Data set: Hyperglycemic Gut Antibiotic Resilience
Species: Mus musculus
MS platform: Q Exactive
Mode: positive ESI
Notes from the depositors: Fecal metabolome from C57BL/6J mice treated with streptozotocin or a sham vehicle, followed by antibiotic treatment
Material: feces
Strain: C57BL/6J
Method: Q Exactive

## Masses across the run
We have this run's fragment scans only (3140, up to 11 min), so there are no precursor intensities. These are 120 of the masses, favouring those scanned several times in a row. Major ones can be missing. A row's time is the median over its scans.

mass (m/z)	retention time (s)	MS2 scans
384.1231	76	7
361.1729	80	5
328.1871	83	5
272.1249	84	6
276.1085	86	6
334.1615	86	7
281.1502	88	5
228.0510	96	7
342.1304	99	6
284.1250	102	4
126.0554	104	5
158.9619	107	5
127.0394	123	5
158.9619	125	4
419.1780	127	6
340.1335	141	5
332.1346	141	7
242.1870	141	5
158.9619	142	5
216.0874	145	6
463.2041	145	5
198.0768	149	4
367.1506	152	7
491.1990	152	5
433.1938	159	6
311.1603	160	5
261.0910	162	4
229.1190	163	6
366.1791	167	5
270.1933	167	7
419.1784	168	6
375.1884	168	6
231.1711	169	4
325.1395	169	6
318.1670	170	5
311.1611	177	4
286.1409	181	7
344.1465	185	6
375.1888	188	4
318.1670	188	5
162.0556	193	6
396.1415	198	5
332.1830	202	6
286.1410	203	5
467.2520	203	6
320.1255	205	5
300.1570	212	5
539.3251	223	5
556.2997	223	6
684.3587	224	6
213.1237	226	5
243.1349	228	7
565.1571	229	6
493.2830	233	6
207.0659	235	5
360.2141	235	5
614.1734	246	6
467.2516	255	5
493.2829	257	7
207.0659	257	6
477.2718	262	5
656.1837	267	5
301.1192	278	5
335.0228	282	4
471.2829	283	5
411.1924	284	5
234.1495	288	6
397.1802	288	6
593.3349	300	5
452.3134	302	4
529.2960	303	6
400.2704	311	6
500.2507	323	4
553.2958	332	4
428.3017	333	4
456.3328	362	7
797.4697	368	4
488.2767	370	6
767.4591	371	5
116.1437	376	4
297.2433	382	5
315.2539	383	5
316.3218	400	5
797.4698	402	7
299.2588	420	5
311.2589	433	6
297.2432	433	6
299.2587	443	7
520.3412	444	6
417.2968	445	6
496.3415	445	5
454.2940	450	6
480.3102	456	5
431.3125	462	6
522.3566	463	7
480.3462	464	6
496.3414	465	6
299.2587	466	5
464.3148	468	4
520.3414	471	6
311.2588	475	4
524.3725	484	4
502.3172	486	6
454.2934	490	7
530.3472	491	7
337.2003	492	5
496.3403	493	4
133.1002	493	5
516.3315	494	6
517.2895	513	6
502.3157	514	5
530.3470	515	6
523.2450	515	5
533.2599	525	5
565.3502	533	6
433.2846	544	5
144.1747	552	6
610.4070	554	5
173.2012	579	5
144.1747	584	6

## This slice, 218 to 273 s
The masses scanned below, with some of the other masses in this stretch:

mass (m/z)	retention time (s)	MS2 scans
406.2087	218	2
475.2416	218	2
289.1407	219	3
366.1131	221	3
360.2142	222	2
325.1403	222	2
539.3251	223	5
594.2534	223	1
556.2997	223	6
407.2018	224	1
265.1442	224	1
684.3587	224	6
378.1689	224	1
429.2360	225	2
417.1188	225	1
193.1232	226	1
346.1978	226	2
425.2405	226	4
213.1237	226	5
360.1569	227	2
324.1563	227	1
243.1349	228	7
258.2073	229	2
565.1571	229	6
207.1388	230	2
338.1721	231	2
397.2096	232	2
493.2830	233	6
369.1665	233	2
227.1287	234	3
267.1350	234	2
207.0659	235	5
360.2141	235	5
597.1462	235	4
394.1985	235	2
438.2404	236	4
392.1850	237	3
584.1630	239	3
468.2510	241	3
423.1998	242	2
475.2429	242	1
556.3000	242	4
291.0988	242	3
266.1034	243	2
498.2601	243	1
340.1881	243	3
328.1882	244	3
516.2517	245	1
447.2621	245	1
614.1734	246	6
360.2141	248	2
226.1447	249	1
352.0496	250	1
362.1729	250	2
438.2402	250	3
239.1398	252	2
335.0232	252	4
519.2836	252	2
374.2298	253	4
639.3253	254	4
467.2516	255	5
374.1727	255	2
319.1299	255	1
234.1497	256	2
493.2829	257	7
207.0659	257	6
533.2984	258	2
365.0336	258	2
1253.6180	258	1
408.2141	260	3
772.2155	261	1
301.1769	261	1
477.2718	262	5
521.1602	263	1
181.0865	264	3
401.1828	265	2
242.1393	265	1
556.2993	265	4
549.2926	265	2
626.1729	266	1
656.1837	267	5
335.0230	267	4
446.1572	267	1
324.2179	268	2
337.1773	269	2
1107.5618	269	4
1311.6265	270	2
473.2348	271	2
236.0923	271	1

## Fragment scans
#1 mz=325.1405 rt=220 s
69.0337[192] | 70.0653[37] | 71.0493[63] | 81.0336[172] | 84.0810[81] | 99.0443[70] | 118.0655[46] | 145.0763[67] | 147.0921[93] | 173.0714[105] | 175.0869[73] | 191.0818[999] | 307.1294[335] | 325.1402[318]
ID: Likely Quinoxalinedione + 2Methyl +, Cc1cc2[nH]c(=O)c(=O)n(CC(O)C(O)C(O)CO)c2cc1C (C15H20N2O6, [M+H]+). Confidence 0.83. Class: Diazanaphthalenes.
Fragment ions:
  69.0337: C4H5O+
  71.0493: C4H7O+
  81.0336: C5H5O+
  84.0810: C5H10N+
  99.0443: C5H7O2+
  118.0655: C8H8N+
  145.0763: C9H9N2+
  147.0921: C9H11N2+
  173.0714: C10H9N2O+
  175.0869: C10H11N2O+
  191.0818: C10H11N2O2+
  307.1294: C15H19N2O5+ loss of H2O
  325.1402: C15H21N2O6+ (precursor)
Ranked candidates for C15H20N2O6 [M+H]+:
  Quinoxalinedione + 2Methyl +, Cc1cc2[nH]c(=O)c(=O)n(CC(O)C(O)C(O)CO)c2cc1C (83%)
  something else (17%)

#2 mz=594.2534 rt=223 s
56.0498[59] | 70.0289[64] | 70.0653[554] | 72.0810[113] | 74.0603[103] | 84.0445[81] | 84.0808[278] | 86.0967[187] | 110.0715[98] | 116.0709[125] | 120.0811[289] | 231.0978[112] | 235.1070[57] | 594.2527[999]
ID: Ranked ion formulas (unconfirmed): C24H40N3O14+, score 0.15. By mass alone: 120.0811 C8H10N+, 116.0709 C5H10NO2+, 110.0715 C5H8N3+, 86.0967 C5H12N+, 84.0808 C5H10N+, 84.0445 C4H6NO+, 74.0603 C3H8NO+, 72.0810 C4H10N+, 70.0653 C4H8N+, 70.0289 C3H4NO+, 56.0498 C3H6N+.

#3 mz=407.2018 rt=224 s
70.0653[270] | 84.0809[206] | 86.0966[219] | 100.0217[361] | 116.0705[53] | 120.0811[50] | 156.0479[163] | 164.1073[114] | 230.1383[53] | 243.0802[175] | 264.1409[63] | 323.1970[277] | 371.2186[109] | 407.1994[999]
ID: By mass alone: 164.1073 C10H14NO+, 120.0811 C8H10N+, 116.0705 C5H10NO2+, 86.0966 C5H12N+, 84.0809 C5H10N+, 70.0653 C4H8N+.

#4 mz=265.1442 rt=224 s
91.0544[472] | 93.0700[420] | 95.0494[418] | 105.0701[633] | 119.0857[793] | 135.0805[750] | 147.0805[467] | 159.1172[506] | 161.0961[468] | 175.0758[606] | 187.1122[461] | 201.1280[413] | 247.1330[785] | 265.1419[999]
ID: Neutral losses: H2O to 247.1330, CH2O2 + H2O to 201.1280, C6H10O4 to 119.0857. By mass alone: 159.1172 C12H15+, 135.0805 C9H11O+, 119.0857 C9H11+, 105.0701 C8H9+, 95.0494 C6H7O+, 93.0700 C7H9+, 91.0544 C7H7+.

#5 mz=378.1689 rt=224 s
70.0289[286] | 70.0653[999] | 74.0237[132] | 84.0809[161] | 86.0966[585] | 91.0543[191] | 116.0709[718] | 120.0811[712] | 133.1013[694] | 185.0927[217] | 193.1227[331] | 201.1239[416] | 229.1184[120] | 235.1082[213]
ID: [M+H]+ of C18H23N3O6; a weak lead is Asp-Phe-Pro, NC(CC(=O)O)C(=O)NC(Cc1ccccc1)C(=O)N1CCCC1C(=O)O or something close to it. Confidence 0.68.
Fragment ions:
  70.0289: C3H4NO+
  70.0653: C4H8N+
  74.0237: C2H4NO2+
  84.0809: C5H10N+
  86.0966: C5H12N+
  91.0543: C7H7+
  116.0709: C5H10NO2+
  120.0811: C8H10N+
  133.1013: C10H13+
  185.0927: C8H13N2O3+
  193.1227: C12H17O2+
  201.1239: C9H17N2O3+
  229.1184: C10H17N2O4+
  235.1082: C12H15N2O3+

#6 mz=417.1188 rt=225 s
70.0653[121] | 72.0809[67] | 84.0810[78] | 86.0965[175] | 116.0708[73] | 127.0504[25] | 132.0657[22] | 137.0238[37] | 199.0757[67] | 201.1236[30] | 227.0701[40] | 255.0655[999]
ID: Neutral losses: C6H10O5 to 255.0655. By mass alone: 116.0708 C5H10NO2+, 86.0965 C5H12N+, 84.0810 C5H10N+, 72.0809 C4H10N+, 70.0653 C4H8N+.

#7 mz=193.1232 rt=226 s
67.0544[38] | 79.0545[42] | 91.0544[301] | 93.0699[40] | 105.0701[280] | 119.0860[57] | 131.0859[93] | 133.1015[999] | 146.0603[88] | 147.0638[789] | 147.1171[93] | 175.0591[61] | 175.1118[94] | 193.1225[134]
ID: Likely Jasmonic acid, CCC=CCC1C(=O)CCC1CC(=O)O (C12H18O3, [M+H-H2O]+). Confidence 0.77.
Fragment ions:
  79.0545: C6H7+
  91.0544: C7H7+
  93.0699: C7H9+
  105.0701: C8H9+ loss of C4H8O2
  119.0860: C9H11+ loss of C3H6O2
  131.0859: C10H11+ loss of C2H6O2
  133.1015: C10H13+ loss of C2H4O2
  147.1171: C11H15+ loss of CH2O2
  175.1118: C12H15O+ loss of H2O
  193.1225: C12H17O2+ (precursor)
Ranked candidates:
  Jasmonic acid, CCC=CCC1C(=O)CCC1CC(=O)O as [M+H-H2O]+ (77%)
  3a,4,5,5a,6,7,8,9b-octahydro-3H-benzo[g][1]benzofuran-2-one, O=C1CC2CCC3CCCC=C3C2O1 as [M+H]+ (3%)
  something else (20%)

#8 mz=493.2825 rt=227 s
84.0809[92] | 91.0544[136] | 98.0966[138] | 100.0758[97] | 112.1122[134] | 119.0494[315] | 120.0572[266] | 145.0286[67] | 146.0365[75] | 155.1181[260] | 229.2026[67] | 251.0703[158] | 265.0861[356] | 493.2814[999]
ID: Ion C28H37N4O4+, likely [M+H]+ of C28H36N4O4; structure open. Confidence 0.77.
Fragment ions:
  84.0809: C5H10N+
  91.0544: C7H7+
  98.0966: C6H12N+
  100.0758: C5H10NO+
  112.1122: C7H14N+
  119.0494: C8H7O+
  120.0572: C8H8O+•
  145.0286: C9H5O2+
  146.0365: C9H6O2+•
  155.1181: C8H15N2O+
  229.2026: C11H25N4O+
  251.0703: C16H11O3+
  265.0861: C17H13O3+
  493.2814: C28H37N4O4+ (precursor)
Ranked candidates for C28H36N4O4 [M+H]+:
  O=C1C2c3cc(ccc3OC2c2ccc(O)cc2)C2CC(O)=NCCCN1CCCCNCCCN2 (24%)
  O=C1CC2NCCCNCCCCN(CCCN1)C(=O)C=Cc1ccc(O)c(c1)Oc1ccc2cc1 (20%)
  O=C1CC2NCCCNCCCCN(CCCN1)C(=O)C1c3c(cccc32)OC1c1ccc(O)cc1 (6%)
  O=C1CC2NCCCCNCCCN(CCCN1)C(=O)C1c3cc2ccc3OC1c1ccc(O)cc1 (3%)
  something else (47%)

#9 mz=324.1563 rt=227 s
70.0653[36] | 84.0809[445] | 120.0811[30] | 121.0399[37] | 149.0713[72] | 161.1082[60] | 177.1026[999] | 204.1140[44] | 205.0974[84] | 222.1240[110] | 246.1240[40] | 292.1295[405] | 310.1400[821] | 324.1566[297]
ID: Ion formula probably C15H22N3O5+. Confidence 0.81.
Fragment ions:
  84.0809: C5H10N+
  149.0713: C8H9N2O+
  161.1082: C10H13N2+
  177.1026: C10H13N2O+
  204.1140: C11H14N3O+
  205.0974: C11H13N2O2+
  222.1240: C11H16N3O2+
  292.1295: C14H18N3O4+ loss of CH4O
  310.1400: C14H20N3O5+ loss of CH2
  324.1566: C15H22N3O5+ (precursor)

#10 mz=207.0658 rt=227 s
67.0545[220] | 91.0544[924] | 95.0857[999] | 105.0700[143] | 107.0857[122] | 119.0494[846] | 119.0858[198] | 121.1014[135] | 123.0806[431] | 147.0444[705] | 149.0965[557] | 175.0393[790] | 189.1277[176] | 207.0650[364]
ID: Likely Sinapic acid, COc1cc(C=CC(=O)O)cc(OC)c1O (C11H12O5, [M+H-H2O]+). Confidence 0.79. Class: Cinnamic acids and derivatives.
Fragment ions:
  67.0545: C5H7+
  91.0544: C7H7+ benzyl/tropylium
  105.0700: C8H9+
  107.0857: C8H11+ loss of C3O4
  119.0494: C8H7O+ loss of C3H4O3
  119.0858: C9H11+ loss of C2O4
  123.0806: C8H11O+ loss of C3O3
  147.0444: C9H7O2+ coumaroyl acylium
  175.0393: C10H7O3+ loss of CH4O
  207.0650: C11H11O4+ (precursor)
Ranked candidates for C11H12O5 [M+H-H2O]+:
  Sinapic acid, COc1cc(C=CC(=O)O)cc(OC)c1O (79%)
  something else (21%)

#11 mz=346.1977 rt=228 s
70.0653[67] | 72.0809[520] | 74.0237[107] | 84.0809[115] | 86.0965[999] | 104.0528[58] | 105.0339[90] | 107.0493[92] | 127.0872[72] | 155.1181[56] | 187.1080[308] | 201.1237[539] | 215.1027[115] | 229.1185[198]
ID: [M+H]+ of C15H27N3O6; a weak lead is Asp-Leu-Val, CC(C)CC(NC(=O)C(N)CC(=O)O)C(=O)NC(C(=O)O)C(C)C or something close to it. Confidence 0.52.
Fragment ions:
  70.0653: C4H8N+
  72.0809: C4H10N+
  74.0237: C2H4NO2+
  84.0809: C5H10N+
  86.0965: C5H12N+
  105.0339: C7H5O+
  107.0493: C7H7O+
  127.0872: C6H11N2O+
  155.1181: C8H15N2O+
  187.1080: C8H15N2O3+
  201.1237: C9H17N2O3+
  215.1027: C9H15N2O4+
  229.1185: C10H17N2O4+
Ranked candidates for C15H27N3O6 [M+H]+:
  Asp-Leu-Val, CC(C)CC(NC(=O)C(N)CC(=O)O)C(=O)NC(C(=O)O)C(C)C (8%)
  Asp-Ile-Val, CCC(C)C(NC(=O)C(N)CC(=O)O)C(=O)NC(C(=O)O)C(C)C (7%)
  something else (85%)

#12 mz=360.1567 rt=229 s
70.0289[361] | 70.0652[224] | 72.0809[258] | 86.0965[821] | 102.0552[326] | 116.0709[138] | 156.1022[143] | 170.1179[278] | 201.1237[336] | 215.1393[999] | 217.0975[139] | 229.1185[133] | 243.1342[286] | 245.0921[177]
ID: Ion formula probably C18H22N3O5+. Another ion of the same compound would help confirm this. Confidence 0.63.
Fragment ions:
  70.0289: C3H4NO+
  70.0652: C4H8N+
  72.0809: C4H10N+
  86.0965: C5H12N+
  102.0552: C4H8NO2+
  116.0709: C5H10NO2+
  156.1022: C8H14NO2+
  170.1179: C9H16NO2+
  201.1237: C9H17N2O3+
  217.0975: C12H13N2O2+
  229.1185: C10H17N2O4+
  245.0921: C13H13N2O3+

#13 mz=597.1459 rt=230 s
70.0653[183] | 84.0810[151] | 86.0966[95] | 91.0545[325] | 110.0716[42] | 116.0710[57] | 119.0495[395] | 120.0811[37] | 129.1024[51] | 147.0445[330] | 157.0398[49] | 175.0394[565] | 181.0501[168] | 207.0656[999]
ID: Ranked ion formulas (unconfirmed): C20H30N4O15P+, score 0.11. By mass alone: 129.1024 C6H13N2O+, 116.0710 C5H10NO2+, 91.0545 C7H7+, 86.0966 C5H12N+, 84.0810 C5H10N+, 70.0653 C4H8N+.

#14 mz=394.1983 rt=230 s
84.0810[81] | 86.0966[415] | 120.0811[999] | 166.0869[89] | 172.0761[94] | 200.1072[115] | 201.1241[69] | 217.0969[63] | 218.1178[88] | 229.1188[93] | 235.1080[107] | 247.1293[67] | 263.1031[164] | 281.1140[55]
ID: Ion C19H28N3O6+, likely [M+H]+ of C19H27N3O6; structure open. Confidence 0.96. Class: Polypeptides.
Fragment ions:
  84.0810: C5H10N+
  86.0966: C5H12N+
  120.0811: C8H10N+
  166.0869: C9H12NO2+
  172.0761: C11H10NO+
  200.1072: C13H14NO+
  201.1241: C9H17N2O3+
  217.0969: C12H13N2O2+
  218.1178: C13H16NO2+
  229.1188: C10H17N2O4+
  235.1080: C12H15N2O3+
  247.1293: C10H19N2O5+
  263.1031: C13H15N2O4+
  281.1140: C13H17N2O5+
Ranked candidates for C19H27N3O6 [M+H]+:
  Phe-Asp-Ile, CCC(C)C(NC(=O)C(CC(=O)O)NC(=O)C(N)Cc1ccccc1)C(=O)O (19%)
  Phe-Asp-Leu, CC(C)CC(NC(=O)C(CC(=O)O)NC(=O)C(N)Cc1ccccc1)C(=O)O (13%)
  something else (68%)

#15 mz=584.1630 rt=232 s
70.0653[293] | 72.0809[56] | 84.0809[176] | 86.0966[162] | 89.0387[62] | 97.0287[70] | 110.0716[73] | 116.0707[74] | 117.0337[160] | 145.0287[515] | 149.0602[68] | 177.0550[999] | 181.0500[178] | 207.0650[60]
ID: Ion formula probably C25H30NO15+. Confidence 0.66.
Fragment ions:
  89.0387: C7H5+
  97.0287: C5H5O2+
  117.0337: C8H5O+
  145.0287: C9H5O2+
  149.0602: C9H9O2+
  177.0550: C10H9O3+
  181.0500: C9H9O4+
  207.0650: C11H11O4+

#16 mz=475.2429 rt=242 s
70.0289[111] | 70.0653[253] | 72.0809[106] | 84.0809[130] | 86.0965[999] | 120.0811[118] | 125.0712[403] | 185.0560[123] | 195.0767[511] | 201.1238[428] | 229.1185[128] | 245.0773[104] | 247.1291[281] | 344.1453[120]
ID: By mass alone: 125.0712 C6H9N2O+, 120.0811 C8H10N+, 86.0965 C5H12N+, 84.0809 C5H10N+, 72.0809 C4H10N+, 70.0653 C4H8N+, 70.0289 C3H4NO+.

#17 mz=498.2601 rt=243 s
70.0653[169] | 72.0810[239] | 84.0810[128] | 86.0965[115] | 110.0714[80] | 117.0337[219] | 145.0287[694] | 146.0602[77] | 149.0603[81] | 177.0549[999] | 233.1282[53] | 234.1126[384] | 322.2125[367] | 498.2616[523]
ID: [M+H]+ of C27H35N3O6; a weak lead is COc1cc(C=CC(=O)NCCCCN(CCCN)C(=O)C=Cc2ccc(O)c(OC)c2)ccc1O or something close to it. Confidence 0.52.
Fragment ions:
  70.0653: C4H8N+
  72.0810: C4H10N+
  84.0810: C5H10N+
  86.0965: C5H12N+
  110.0714: C5H8N3+
  117.0337: C8H5O+
  145.0287: C9H5O2+
  146.0602: C9H8NO+
  149.0603: C9H9O2+
  177.0549: C10H9O3+
  233.1282: C13H17N2O2+
  234.1126: C13H16NO3+
  322.2125: C17H28N3O3+
  498.2616: C27H36N3O6+ (precursor)

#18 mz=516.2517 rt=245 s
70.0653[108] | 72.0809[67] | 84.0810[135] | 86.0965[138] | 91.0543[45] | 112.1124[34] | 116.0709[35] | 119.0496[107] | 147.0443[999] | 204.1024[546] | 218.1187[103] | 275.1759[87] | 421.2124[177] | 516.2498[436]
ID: By mass alone: 86.0965 C5H12N+, 84.0810 C5H10N+, 72.0809 C4H10N+, 70.0653 C4H8N+.

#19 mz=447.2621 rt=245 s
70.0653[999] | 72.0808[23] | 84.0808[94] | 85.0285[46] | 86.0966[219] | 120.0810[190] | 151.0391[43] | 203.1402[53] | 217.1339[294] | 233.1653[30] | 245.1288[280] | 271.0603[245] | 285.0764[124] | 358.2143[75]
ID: Ion C23H35N4O5+, likely [M+H]+ of C23H34N4O5; structure open. Confidence 0.97. Class: Polypeptides.
Fragment ions:
  70.0653: C4H8N+
  84.0808: C5H10N+
  85.0285: C4H5O2+
  86.0966: C5H12N+
  120.0810: C8H10N+
  151.0391: C8H7O3+
  203.1402: C9H19N2O3+
  217.1339: C13H17N2O+
  245.1288: C14H17N2O2+
Ranked candidates for C23H34N4O5 [M+H]+:
  CC(C)CC(NC(=O)C(Cc1ccccc1)NC(=O)C1CCCN1)C(=O)NC(C)C(=O)O (in silico) (8%)
  CCC(C)C(NC(=O)C(Cc1ccccc1)NC(=O)C1CCCN1)C(=O)NC(C)C(=O)O (in silico) (7%)
  something else (85%)

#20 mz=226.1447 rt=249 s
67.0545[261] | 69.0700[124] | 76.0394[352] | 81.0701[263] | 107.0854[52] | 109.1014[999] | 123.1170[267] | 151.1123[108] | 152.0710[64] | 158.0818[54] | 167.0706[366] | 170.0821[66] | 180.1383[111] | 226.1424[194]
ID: The ion is C12H20NO3+. Confidence 1.00. Class: Carboxylic acids and derivatives.
Fragment ions:
  67.0545: C5H7+
  69.0700: C5H9+
  76.0394: C2H6NO2+
  81.0701: C6H9+
  107.0854: C8H11+
  109.1014: C8H13+
  123.1170: C9H15+
  151.1123: C10H15O+ loss of C2H5NO2
  152.0710: C8H10NO2+ loss of C4H10O
  158.0818: C7H12NO3+ loss of C5H8
  167.0706: C9H11O3+ loss of C3H9N
  170.0821: C8H12NO3+ loss of C4H8
  180.1383: C11H18NO+ loss of CH2O2
  226.1424: C12H20NO3+ (precursor)

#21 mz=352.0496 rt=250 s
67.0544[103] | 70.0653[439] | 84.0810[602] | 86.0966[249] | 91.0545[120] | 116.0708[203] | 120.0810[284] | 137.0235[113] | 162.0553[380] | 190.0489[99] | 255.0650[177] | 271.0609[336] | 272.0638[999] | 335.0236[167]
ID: Neutral losses: NH3 to 335.0236. By mass alone: 120.0810 C8H10N+, 116.0708 C5H10NO2+, 91.0545 C7H7+, 86.0966 C5H12N+, 84.0810 C5H10N+, 70.0653 C4H8N+, 67.0544 C5H7+.

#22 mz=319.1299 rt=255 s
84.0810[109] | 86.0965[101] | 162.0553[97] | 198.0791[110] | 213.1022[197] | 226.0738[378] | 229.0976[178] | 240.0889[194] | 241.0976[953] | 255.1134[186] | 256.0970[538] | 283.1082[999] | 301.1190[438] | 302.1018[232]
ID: Ion C16H19N2O5+, likely [M+H]+ of C16H18N2O5; structure open. Confidence 0.94.
Fragment ions:
  84.0810: C5H10N+
  86.0965: C5H12N+
  162.0553: C9H8NO2+
  198.0791: C12H10N2O+•
  213.1022: C13H13N2O+
  226.0738: C13H10N2O2+•
  229.0976: C13H13N2O2+ loss of C3H6O3
  240.0889: C14H12N2O2+•
  241.0976: C14H13N2O2+ loss of C2H6O3
  255.1134: C15H15N2O2+ loss of CH2O2 + H2O
  256.0970: C15H14NO3+ loss of CH5NO2
  283.1082: C16H15N2O3+ loss of 2 H2O
  301.1190: C16H17N2O4+ loss of H2O
  302.1018: C16H16NO5+ loss of NH3
Ranked candidates for C16H18N2O5 [M+H]+:
  C=CC1=C(C)C(=O)NC1(O)C=C1NC(=O)C(CCC(=O)O)=C1C (19%)
  C=CC1=C(C)C(=O)NC1=CC1(O)NC(=O)C(CCC(=O)O)=C1C (8%)
  C=CC1=C(C)C(O)(C=C2NC(=O)C(CCC(=O)O)=C2C)NC1=O (6%)
  something else (67%)

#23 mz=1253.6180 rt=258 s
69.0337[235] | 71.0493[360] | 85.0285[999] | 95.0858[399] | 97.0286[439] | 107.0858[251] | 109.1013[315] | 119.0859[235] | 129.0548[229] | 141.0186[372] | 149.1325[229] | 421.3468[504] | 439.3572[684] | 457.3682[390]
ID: [M+H]+ of C59H96O28; a weak lead is CC1OC(OC2C(OC3CCC4(C)C(CCC5(C)C4CC=C4C6CC(C)(CO)CCC6(C(=O)OC6OC(COC7OC(CO)C(O)C(O)C7O)C(O)C(O)C6OC6OC(CO)C(O)C(O)C6O)CCC45C)C3(C)CO)OCC(O)C2O)C(O)C(O)C1O or something close to it. Confidence 0.52. Class: Prenol lipids.
Fragment ions:
  69.0337: C4H5O+
  71.0493: C4H7O+
  85.0285: C4H5O2+
  95.0858: C7H11+
  97.0286: C5H5O2+
  107.0858: C8H11+
  109.1013: C8H13+
  119.0859: C9H11+
  129.0548: C6H9O3+
  141.0186: C6H5O4+
  149.1325: C11H17+
  421.3468: C30H45O+
  439.3572: C30H47O2+
  457.3682: C30H49O3+

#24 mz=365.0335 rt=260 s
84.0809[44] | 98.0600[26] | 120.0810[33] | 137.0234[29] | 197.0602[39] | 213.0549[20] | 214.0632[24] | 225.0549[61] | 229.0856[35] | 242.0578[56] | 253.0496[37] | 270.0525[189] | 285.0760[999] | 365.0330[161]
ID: Ion C16H13O8S+, likely [M+H]+ of C16H12O8S; structure open. Confidence 0.99. Class: Isoflavonoids.
Fragment ions:
  225.0549: C14H9O3+
  270.0525: C15H10O5+•
  285.0760: C16H13O5+ loss of SO3
  365.0330: C16H13O8S+ (precursor)
Ranked candidates for C16H12O8S [M+H]+:
  COc1ccc(-c2coc3cc(O)ccc3c2=O)cc1OS(=O)(=O)O (in silico) (6%)
  COc1cc(-c2coc3cc(O)ccc3c2=O)ccc1OS(=O)(=O)O (in silico) (4%)
  COc1ccc(-c2coc3cc(OS(=O)(=O)O)ccc3c2=O)cc1O (in silico) (3%)
  something else (87%)

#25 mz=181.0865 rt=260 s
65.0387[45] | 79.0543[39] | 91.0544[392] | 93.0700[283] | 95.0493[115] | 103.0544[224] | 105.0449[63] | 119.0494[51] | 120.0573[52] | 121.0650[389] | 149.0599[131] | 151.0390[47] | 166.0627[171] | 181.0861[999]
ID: The ion is C10H13O3+. Confidence 1.00.
Fragment ions:
  65.0387: C5H5+
  79.0543: C6H7+
  91.0544: C7H7+ loss of C3H6O3
  93.0700: C7H9+ loss of C3H4O3
  95.0493: C6H7O+ loss of C4H6O2
  103.0544: C8H7+ loss of C2H6O3
  119.0494: C8H7O+ loss of C2H6O2
  120.0573: C8H8O+•
  121.0650: C8H9O+ loss of C2H4O2
  149.0599: C9H9O2+ loss of CH4O
  151.0390: C8H7O3+ loss of C2H6
  166.0627: C9H10O3+•
  181.0861: C10H13O3+ (precursor)

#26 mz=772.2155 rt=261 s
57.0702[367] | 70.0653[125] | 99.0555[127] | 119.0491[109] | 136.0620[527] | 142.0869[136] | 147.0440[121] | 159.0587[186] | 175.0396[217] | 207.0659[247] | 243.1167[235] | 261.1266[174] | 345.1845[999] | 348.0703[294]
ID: By mass alone: 142.0869 C7H12NO2+, 136.0620 C5H6N5+, 99.0555 C4H7N2O+, 70.0653 C4H8N+, 57.0702 C4H9+.

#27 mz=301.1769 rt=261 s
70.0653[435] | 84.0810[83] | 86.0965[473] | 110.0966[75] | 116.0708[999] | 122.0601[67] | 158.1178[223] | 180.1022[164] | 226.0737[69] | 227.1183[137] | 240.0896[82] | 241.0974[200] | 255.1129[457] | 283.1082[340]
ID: Ion C14H25N2O5+, likely [M+H]+ of C14H24N2O5; structure open. Confidence 0.92. Class: Carboxylic acids and derivatives.
Fragment ions:
  70.0653: C4H8N+
  84.0810: C5H10N+
  86.0965: C5H12N+
  110.0966: C7H12N+
  116.0708: C5H10NO2+
  122.0601: C7H8NO+
  158.1178: C8H16NO2+
  180.1022: C10H14NO2+

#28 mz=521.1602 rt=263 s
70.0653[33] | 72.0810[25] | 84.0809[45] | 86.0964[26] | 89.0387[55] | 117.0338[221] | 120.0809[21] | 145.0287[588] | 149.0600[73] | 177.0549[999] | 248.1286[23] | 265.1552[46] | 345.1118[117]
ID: Ion C24H29N2O9S+, likely [M+H]+ of C24H28N2O9S; structure open. Confidence 0.96. Class: Cinnamic acids and derivatives.
Fragment ions:
  84.0809: C5H10N+
  89.0387: C7H5+
  117.0338: C8H5O+
  145.0287: C9H5O2+
  149.0600: C9H9O2+
  177.0549: C10H9O3+
  265.1552: C14H21N2O3+
Ranked candidates for C24H28N2O9S [M+H]+:
  COc1cc(C=CC(=O)NCCCCNC(=O)C=Cc2ccc(OS(=O)(=O)O)c(OC)c2)ccc1O (in silico) (14%)
  something else (86%)

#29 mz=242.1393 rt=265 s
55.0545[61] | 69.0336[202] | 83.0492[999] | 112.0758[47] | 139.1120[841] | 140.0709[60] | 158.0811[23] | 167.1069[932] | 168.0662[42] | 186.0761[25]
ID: The ion is C12H20NO4+. Confidence 1.00. Class: Carboxylic acids and derivatives.
Fragment ions:
  55.0545: C4H7+
  69.0336: C4H5O+
  83.0492: C5H7O+
  112.0758: C6H10NO+
  139.1120: C9H15O+
  140.0709: C7H10NO2+
  167.1069: C10H15O2+ loss of C2H5NO2
  168.0662: C8H10NO3+ loss of C4H10O

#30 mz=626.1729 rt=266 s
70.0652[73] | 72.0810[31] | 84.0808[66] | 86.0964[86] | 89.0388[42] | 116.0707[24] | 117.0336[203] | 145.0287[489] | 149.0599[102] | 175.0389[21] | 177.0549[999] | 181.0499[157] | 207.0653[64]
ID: The ion is C27H32NO16+. Confidence 0.99.
Fragment ions:
  89.0388: C7H5+
  117.0336: C8H5O+
  145.0287: C9H5O2+
  149.0599: C9H9O2+
  177.0549: C10H9O3+
  181.0499: C9H9O4+
  207.0653: C11H11O4+

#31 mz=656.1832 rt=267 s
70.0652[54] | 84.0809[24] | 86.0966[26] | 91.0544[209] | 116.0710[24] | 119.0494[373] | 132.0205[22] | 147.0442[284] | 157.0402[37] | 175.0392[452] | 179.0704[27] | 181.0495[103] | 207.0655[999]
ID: The ion is C28H34NO17+. Confidence 0.96. Class: Organooxygen compounds.
Fragment ions:
  91.0544: C7H7+
  119.0494: C8H7O+
  147.0442: C9H7O2+
  175.0392: C10H7O3+
  181.0495: C9H9O4+
  207.0655: C11H11O4+

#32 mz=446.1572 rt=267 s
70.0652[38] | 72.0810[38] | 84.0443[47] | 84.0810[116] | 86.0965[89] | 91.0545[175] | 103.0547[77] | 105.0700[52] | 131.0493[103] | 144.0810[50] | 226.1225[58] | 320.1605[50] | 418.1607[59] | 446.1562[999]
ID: Formula C21H23N3O8 ([M+H]+), rings plus double bonds: 12. No structure assigned.
Fragment ions:
  70.0652: C4H8N+
  72.0810: C4H10N+
  84.0443: C4H6NO+
  84.0810: C5H10N+
  86.0965: C5H12N+
  91.0545: C7H7+
  103.0547: C8H7+
  105.0700: C8H9+
  131.0493: C9H7O+
  144.0810: C10H10N+
  226.1225: C15H16NO+
  418.1607: C20H24N3O7+ loss of CO
  446.1562: C21H24N3O8+ (precursor)

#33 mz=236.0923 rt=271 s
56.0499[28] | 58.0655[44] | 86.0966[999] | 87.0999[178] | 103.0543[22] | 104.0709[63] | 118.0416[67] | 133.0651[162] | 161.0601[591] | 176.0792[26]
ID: Ion formula probably C12H14NO4+.

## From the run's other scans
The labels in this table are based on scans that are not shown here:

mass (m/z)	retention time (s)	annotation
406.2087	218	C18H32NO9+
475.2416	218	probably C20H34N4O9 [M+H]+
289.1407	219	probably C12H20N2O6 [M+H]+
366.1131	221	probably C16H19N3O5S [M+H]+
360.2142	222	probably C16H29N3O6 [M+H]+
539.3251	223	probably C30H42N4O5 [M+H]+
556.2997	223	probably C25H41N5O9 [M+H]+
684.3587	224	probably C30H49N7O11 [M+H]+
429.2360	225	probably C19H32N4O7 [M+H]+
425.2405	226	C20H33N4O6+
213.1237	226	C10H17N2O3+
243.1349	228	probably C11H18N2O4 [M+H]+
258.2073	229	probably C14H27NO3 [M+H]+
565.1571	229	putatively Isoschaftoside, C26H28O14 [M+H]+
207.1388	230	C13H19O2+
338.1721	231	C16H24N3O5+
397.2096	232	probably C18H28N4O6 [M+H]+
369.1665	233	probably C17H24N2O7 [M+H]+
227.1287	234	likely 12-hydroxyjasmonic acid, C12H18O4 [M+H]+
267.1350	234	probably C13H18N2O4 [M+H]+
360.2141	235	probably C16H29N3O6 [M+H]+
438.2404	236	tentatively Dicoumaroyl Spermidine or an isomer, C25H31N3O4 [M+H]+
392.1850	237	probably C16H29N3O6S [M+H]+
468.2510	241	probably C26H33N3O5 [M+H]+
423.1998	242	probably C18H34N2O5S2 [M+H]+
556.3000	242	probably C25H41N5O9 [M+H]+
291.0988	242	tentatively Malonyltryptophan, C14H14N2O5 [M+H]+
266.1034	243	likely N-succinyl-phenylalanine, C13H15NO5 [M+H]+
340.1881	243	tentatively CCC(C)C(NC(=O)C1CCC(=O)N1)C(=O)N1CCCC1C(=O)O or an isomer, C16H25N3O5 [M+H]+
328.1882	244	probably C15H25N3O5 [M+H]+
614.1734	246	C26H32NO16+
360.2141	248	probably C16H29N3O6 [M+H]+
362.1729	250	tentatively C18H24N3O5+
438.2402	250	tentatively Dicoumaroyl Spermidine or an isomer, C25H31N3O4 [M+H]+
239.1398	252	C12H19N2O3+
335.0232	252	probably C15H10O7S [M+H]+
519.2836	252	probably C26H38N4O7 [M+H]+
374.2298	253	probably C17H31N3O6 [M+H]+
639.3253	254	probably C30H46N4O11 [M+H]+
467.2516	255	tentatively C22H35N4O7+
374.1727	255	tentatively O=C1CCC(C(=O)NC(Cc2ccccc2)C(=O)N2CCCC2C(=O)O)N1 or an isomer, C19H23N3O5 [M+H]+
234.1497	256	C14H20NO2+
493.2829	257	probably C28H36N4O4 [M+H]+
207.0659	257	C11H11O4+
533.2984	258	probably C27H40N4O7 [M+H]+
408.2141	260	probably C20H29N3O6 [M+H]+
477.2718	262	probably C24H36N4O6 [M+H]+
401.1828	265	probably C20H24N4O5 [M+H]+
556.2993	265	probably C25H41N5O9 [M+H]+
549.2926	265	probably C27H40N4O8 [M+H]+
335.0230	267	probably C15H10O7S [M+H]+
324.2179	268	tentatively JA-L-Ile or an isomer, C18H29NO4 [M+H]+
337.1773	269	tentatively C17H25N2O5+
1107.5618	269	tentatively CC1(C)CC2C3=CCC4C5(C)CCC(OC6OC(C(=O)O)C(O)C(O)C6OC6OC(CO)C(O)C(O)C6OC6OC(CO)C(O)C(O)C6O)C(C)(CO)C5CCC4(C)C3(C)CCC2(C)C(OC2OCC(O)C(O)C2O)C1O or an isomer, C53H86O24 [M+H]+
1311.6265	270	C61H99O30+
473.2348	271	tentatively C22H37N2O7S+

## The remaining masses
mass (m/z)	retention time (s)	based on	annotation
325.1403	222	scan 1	likely Quinoxalinedione + 2Methyl +, C15H20N2O6 [M+H]+
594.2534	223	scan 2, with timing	probably [M+K]+ of the molecule that gives 556.2997 (C25H41N5O9)
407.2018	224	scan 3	unknown
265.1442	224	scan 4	unknown
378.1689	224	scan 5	tentatively Asp-Phe-Pro or an isomer, C18H23N3O6 [M+H]+
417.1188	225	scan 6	unknown
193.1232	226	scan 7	likely Jasmonic acid, C12H18O3 [M+H-H2O]+
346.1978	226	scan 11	tentatively Asp-Leu-Val or an isomer, C15H27N3O6 [M+H]+
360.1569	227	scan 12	tentatively C18H22N3O5+
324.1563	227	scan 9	tentatively C15H22N3O5+
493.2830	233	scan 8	probably C28H36N4O4 [M+H]+
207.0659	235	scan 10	likely Sinapic acid, C11H12O5 [M+H-H2O]+
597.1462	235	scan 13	unknown
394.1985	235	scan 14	probably C19H27N3O6 [M+H]+
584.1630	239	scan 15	tentatively C25H30NO15+
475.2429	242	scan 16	unknown
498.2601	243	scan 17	tentatively COc1cc(C=CC(=O)NCCCCN(CCCN)C(=O)C=Cc2ccc(O)c(OC)c2)ccc1O or an isomer, C27H35N3O6 [M+H]+
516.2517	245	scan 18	unknown
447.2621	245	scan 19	probably C23H34N4O5 [M+H]+
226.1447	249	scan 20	C12H20NO3+
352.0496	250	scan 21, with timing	probably [M+NH4]+ of the molecule that gives 335.0232 (C15H10O7S)
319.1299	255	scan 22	probably C16H18N2O5 [M+H]+
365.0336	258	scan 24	probably C16H12O8S [M+H]+
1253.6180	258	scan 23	tentatively CC1OC(OC2C(OC3CCC4(C)C(CCC5(C)C4CC=C4C6CC(C)(CO)CCC6(C(=O)OC6OC(COC7OC(CO)C(O)C(O)C7O)C(O)C(O)C6OC6OC(CO)C(O)C(O)C6O)CCC45C)C3(C)CO)OCC(O)C2O)C(O)C(O)C1O or an isomer, C59H96O28 [M+H]+
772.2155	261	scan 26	unknown
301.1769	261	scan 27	probably C14H24N2O5 [M+H]+
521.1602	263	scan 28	probably C24H28N2O9S [M+H]+
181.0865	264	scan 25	C10H13O3+
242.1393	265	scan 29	C12H20NO4+
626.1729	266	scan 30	C27H32NO16+
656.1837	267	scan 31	C28H34NO17+
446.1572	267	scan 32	probably C21H23N3O8 [M+H]+
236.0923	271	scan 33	tentatively C12H14NO4+

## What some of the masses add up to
- At 223 s, 2 masses probably come from one molecule, C25H41N5O9: 556.2997 [M+H]+ and 594.2534 [M+K]+.
- At 252 s, 2 masses probably come from one molecule, C15H10O7S: 335.0232 [M+H]+ and 352.0496 [M+NH4]+.